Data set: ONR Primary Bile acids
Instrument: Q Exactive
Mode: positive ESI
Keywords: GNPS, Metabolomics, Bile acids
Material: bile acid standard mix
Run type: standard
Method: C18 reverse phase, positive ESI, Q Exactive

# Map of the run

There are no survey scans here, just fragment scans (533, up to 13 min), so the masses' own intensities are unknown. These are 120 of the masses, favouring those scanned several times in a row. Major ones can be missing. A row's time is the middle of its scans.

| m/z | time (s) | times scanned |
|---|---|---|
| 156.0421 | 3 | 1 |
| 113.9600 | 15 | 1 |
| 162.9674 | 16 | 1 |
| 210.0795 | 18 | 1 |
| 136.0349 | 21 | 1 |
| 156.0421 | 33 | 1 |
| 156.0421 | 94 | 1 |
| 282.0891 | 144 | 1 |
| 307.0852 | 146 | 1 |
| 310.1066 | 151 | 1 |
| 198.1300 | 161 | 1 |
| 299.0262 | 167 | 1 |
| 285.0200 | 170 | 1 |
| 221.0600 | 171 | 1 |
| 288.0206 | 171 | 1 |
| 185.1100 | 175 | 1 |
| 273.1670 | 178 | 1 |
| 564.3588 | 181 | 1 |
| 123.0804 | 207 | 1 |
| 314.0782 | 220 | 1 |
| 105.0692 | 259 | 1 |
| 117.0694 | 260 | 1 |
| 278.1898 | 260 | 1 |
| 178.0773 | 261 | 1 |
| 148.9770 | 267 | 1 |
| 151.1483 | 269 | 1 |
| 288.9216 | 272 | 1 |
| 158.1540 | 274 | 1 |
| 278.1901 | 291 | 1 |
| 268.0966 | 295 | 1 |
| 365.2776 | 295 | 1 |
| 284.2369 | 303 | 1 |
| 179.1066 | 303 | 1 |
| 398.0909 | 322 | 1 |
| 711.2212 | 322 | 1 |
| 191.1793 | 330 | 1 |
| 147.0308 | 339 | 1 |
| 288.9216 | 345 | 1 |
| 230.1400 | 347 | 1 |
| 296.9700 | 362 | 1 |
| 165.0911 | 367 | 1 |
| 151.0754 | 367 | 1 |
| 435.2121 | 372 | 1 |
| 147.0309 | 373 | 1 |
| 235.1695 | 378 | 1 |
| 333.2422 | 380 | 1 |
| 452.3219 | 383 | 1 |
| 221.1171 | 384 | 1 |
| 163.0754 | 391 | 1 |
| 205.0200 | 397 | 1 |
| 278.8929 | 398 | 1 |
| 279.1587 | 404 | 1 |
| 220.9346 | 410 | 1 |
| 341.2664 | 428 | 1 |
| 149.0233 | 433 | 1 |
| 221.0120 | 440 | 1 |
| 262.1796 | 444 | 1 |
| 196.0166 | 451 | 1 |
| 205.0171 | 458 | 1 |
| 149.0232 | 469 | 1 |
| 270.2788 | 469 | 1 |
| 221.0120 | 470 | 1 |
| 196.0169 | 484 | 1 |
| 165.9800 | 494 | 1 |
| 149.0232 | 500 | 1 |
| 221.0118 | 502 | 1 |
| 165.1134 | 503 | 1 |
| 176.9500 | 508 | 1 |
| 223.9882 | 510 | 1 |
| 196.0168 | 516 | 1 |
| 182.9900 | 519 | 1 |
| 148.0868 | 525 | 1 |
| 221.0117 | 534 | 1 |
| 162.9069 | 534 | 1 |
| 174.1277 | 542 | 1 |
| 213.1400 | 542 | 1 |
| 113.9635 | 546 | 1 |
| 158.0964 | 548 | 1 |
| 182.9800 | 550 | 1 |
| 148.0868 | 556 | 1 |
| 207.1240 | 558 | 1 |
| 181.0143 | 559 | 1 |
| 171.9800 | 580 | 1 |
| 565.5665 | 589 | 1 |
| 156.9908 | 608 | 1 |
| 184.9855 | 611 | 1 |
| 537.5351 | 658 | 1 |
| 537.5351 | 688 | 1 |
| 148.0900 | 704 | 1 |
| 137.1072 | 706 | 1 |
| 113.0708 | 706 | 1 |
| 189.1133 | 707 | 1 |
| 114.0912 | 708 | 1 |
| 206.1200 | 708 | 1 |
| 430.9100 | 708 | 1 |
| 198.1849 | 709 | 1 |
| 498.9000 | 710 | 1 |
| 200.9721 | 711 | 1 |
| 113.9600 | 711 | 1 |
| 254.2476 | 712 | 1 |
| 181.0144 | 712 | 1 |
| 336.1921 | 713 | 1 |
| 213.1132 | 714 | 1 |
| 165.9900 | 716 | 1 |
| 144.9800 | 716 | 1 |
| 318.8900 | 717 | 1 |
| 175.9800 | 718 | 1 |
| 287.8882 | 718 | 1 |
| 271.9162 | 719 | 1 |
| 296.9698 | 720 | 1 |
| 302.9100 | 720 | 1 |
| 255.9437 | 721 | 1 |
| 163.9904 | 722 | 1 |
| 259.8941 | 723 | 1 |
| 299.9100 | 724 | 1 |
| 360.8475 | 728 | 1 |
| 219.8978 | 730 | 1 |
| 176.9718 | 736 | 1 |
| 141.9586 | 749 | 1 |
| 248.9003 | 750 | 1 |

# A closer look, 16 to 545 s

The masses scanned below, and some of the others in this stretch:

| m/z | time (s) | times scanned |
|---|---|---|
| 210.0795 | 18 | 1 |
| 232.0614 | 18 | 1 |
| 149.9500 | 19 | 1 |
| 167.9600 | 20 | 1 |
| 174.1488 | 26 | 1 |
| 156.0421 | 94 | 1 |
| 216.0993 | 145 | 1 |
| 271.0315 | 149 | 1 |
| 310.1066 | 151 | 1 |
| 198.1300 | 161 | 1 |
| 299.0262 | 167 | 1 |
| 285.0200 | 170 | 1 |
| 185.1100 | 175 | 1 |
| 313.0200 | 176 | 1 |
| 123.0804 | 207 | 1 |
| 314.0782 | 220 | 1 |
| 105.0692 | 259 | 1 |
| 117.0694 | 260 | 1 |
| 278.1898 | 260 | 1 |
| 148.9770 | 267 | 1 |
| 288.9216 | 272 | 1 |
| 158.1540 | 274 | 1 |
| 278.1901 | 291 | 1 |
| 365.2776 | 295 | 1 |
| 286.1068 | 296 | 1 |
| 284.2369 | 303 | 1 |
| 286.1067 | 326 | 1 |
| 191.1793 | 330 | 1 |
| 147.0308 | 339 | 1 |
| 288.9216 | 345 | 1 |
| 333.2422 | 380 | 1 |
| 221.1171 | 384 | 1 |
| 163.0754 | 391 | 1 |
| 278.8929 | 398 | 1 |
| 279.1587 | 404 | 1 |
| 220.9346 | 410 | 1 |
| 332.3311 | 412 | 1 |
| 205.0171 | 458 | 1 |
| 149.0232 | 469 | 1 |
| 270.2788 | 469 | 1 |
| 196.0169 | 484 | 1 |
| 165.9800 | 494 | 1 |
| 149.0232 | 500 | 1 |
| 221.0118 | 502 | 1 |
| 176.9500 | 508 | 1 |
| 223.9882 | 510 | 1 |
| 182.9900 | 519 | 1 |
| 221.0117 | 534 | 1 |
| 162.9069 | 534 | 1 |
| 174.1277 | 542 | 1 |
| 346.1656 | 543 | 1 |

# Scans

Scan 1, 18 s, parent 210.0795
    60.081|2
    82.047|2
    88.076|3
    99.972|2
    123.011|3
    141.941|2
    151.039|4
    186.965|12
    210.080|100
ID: The ion is C7H16NO4S+.

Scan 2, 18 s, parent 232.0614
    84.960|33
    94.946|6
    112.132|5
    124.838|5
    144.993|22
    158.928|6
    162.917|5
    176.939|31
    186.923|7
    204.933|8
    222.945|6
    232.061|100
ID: [M+Na]+ of C7H15NO4S; probably 3[N-Morpholino]propane sulfonic acid, O=S(=O)(O)CCCN1CCOCC1 or a near isomer.

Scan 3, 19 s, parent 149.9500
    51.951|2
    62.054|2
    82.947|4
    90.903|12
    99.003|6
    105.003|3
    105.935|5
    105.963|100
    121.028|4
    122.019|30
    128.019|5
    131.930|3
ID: Likely inorganic or metal-containing ion. Estimated probability 0.80.

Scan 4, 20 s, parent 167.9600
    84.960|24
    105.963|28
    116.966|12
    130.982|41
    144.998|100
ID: Likely inorganic or metal-containing ion. Estimated probability 0.80.

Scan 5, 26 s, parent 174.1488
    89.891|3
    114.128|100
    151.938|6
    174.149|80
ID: Likely formula C9H19NO2 ([M+H]+, ion C9H20NO2+). Estimated probability 0.95.
Structure candidates for C9H19NO2 [M+H]+, most likely first: 0.14 Imagabalin, CCCC(C)CC(N)CC(=O)O | 0.86 none of these
Peak formulas, by exact mass: 114.128 C7H16N+ (loss of C2H4O2) | 174.149 precursor

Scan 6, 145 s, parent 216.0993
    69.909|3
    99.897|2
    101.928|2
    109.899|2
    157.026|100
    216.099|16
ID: Ion formula probably C11H15NNaO2+. Estimated probability 0.83.
Peak formulas, by exact mass: 157.026 C8H6NaO2+ (loss of C3H9N) | 216.099 precursor

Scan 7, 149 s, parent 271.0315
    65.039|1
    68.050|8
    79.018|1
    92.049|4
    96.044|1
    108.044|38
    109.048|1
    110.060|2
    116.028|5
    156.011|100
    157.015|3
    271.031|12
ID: sulfamethizole, C9H10N4O2S2, [M+H]+, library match (level 2). SMILES Cc1nnc(NS(=O)(=O)c2ccc(N)cc2)s1.
Peak formulas, by exact mass: 92.049 C6H6N+ (*c1ccc(N)cc1) | 108.044 C6H6NO+ | 110.060 C6H8NO+ | 116.028 C3H6N3S+ | 156.011 C6H6NO2S+ (*S(=O)(=O)c1ccc(N)cc1) | 271.031 precursor

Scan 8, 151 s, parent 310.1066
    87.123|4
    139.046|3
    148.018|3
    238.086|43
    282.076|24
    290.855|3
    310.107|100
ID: Candidate ion formulas, none certain: C18H16NO4+, score 0.49; C10H20N3O6S+, score 0.08. Mass differences fit C2H4 to 282.076.

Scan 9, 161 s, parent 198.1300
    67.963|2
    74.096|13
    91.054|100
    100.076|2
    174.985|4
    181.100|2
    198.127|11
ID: The ion is C14H16N+. Estimated probability 0.92.
Peak formulas, by exact mass: 91.054 C7H7+ | 198.127 precursor

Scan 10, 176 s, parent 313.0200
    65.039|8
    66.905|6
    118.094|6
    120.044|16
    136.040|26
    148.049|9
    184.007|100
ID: Candidate ion formulas, none certain: C16H10ClN2OS+, score 0.43.

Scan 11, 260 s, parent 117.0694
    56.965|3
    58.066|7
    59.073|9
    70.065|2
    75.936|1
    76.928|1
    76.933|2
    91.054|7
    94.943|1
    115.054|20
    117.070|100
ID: No confident match or formula.

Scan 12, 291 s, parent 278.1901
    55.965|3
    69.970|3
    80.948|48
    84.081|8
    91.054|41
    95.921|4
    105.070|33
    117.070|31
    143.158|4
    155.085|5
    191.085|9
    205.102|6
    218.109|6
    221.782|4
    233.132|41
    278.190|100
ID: The ion is C20H24N+. Estimated probability 1.00.
Peak formulas, by exact mass: 84.081 C5H10N+ | 91.054 C7H7+ | 105.070 C8H9+ | 117.070 C9H9+ | 155.085 C12H11+ | 191.085 C15H11+ (loss of C5H13N) | 205.102 C16H13+ (loss of C4H11N) | 218.109 C17H14+• | 233.132 C18H17+ (loss of C2H7N) | 278.190 precursor

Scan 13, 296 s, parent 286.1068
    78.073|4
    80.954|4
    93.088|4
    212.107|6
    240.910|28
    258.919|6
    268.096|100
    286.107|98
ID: [M+H]+ of C16H15NO4; best candidate, uncertain: Coumarin 343, O=C(O)c1cc2cc3c4c(c2oc1=O)CCCN4CCC3. Estimated probability 0.51. Likely class: Coumarins and derivatives.
Structure candidates for C16H15NO4 [M+H]+, most likely first: 0.51 Coumarin 343, O=C(O)c1cc2cc3c4c(c2oc1=O)CCCN4CCC3 | 0.49 none of these
Peak formulas, by exact mass: 212.107 C14H14NO+ (loss of C2H2O3) | 268.096 C16H14NO3+ (loss of H2O) | 286.107 precursor

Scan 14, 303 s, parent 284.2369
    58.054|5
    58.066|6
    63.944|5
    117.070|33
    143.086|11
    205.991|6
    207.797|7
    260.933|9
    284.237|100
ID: Ion formula probably C20H30N+. Estimated probability 0.73.
Structure candidates, most likely first: 0.19 CN(C)CCC=C1c2ccccc2CCC2CCCCC12 as [M+H]+ | 0.05 CN(C)CCCC1(O)c2ccccc2CCC2CCCCC21 as [M+H-H2O]+ | 0.76 none of these
Peak formulas, by exact mass: 58.066 C3H8N+ | 117.070 C9H9+ | 143.086 C11H11+ | 284.237 precursor

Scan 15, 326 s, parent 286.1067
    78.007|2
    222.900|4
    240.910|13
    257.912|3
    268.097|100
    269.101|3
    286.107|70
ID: [M+H]+ of C16H15NO4, probably Coumarin 343, O=C(O)c1cc2cc3c4c(c2oc1=O)CCCN4CCC3. Estimated probability 0.76. Likely class: Coumarins and derivatives.
Structure candidates for C16H15NO4 [M+H]+, most likely first: 0.76 Coumarin 343, O=C(O)c1cc2cc3c4c(c2oc1=O)CCCN4CCC3 | 0.24 none of these
Peak formulas, by exact mass: 268.097 C16H14NO3+ (loss of H2O) | 286.107 precursor

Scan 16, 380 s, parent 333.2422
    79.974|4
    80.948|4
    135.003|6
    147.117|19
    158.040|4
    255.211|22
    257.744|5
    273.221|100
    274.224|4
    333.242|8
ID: Likely formula C21H32O3 ([M+H]+, ion C21H33O3+). Estimated probability 0.79. Likely class: Steroids and steroid derivatives.
Structure candidates for C21H32O3 [M+H]+, most likely first: 0.12 Epiandrosterone acetate, CC(=O)OC1CCC2(C)C(CCC3C4CCC(=O)C4(C)CCC32)C1 | 0.10 Dihydrotestosterone acetate, CC(=O)OC1CCC2C3CCC4CC(=O)CCC4(C)C3CCC12C | 0.03 CC(=O)OC1CC2(C)C(CCC3C4CCCC4(C)CCC32)CC1=O | 0.03 CC(=O)OC1CCC2C3CCC4CCC(=O)CC4(C)C3CCC12C | 0.72 none of these
Peak formulas, by exact mass: 147.117 C11H15+ | 255.211 C19H27+ (loss of C2H6O3) | 273.221 C19H29O+ (loss of C2H4O2) | 333.242 precursor

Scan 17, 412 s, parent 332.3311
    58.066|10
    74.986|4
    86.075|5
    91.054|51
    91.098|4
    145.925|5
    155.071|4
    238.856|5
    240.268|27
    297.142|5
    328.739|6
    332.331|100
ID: Candidate ion formulas, none certain: C23H42N+, score 0.64. If C23H42N+: assigned ions: 240.268 C16H34N+, 91.054 C7H7+, 58.066 C3H8N+.

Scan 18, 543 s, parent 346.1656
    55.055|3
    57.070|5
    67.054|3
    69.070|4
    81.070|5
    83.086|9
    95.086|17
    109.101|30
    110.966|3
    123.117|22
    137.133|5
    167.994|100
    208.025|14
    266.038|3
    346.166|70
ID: Ion formula probably C19H24NO5+. This spectrum alone may not be enough to confirm it. Estimated probability 0.69.
Peak formulas, by exact mass: 57.070 C4H9+ | 69.070 C5H9+ | 81.070 C6H9+ | 83.086 C6H11+ | 95.086 C7H11+ | 109.101 C8H13+ | 123.117 C9H15+ | 137.133 C10H17+ | 208.025 C9H6NO5+ | 346.166 precursor

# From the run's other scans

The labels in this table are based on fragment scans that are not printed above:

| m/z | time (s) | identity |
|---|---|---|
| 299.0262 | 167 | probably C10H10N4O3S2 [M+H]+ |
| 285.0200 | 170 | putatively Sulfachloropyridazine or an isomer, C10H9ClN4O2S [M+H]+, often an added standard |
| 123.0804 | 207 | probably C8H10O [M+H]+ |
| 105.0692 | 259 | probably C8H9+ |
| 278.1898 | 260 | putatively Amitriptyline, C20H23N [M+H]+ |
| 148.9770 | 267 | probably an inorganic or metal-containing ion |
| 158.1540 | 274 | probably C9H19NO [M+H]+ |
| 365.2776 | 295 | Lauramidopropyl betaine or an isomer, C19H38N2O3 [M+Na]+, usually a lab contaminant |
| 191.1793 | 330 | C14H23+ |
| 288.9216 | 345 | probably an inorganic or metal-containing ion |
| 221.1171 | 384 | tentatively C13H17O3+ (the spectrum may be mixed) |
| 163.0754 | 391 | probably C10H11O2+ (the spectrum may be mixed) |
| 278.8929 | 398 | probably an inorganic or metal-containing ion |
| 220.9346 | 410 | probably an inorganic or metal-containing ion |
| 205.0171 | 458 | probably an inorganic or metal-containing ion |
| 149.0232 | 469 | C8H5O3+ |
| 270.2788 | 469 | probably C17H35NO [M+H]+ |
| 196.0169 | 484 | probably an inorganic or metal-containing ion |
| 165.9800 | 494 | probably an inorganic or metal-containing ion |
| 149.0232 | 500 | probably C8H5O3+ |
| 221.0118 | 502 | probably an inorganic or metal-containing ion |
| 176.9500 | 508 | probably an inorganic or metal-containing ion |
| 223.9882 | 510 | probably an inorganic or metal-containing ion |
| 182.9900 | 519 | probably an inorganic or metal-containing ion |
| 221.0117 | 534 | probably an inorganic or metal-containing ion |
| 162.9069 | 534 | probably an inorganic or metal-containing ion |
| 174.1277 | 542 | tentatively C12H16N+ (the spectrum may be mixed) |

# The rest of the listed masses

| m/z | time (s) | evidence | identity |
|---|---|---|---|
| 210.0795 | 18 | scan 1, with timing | probably [M+H]+ of the molecule that gives 232.0614 (likely 3[N-Morpholino]propane sulfonic acid or an isomer), usually a lab contaminant |
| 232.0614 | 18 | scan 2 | likely 3[N-Morpholino]propane sulfonic acid or an isomer, C7H15NO4S [M+Na]+, usually a lab contaminant |
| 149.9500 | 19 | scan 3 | probably an inorganic or metal-containing ion |
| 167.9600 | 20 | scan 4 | probably an inorganic or metal-containing ion |
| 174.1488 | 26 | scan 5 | probably C9H19NO2 [M+H]+ |
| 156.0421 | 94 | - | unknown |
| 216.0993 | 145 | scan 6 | tentatively C11H15NNaO2+ |
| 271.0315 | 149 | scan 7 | putatively sulfamethizole, C9H10N4O2S2 [M+H]+, often an added standard |
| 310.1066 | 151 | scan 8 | unknown |
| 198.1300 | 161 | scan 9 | C14H16N+ |
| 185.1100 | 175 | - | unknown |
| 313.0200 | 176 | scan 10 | unknown |
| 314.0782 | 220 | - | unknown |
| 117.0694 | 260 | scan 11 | unknown |
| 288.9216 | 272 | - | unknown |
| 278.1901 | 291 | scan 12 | C20H24N+ |
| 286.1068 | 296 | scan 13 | tentatively Coumarin 343, C16H15NO4 [M+H]+, usually a lab contaminant |
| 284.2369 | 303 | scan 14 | tentatively C20H30N+ |
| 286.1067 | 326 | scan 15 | likely Coumarin 343, C16H15NO4 [M+H]+, usually a lab contaminant |
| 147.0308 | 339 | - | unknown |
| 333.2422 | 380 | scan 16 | probably C21H32O3 [M+H]+ |
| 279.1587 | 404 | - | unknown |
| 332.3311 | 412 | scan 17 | unknown |
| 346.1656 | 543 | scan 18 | tentatively C19H24NO5+ |

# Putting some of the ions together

- At 18 s, 2 masses probably come from one molecule, likely 3[N-Morpholino]propane sulfonic acid or an isomer (C7H15NO4S), usually a lab contaminant: 232.0614 [M+Na]+ and 210.0795 [M+H]+.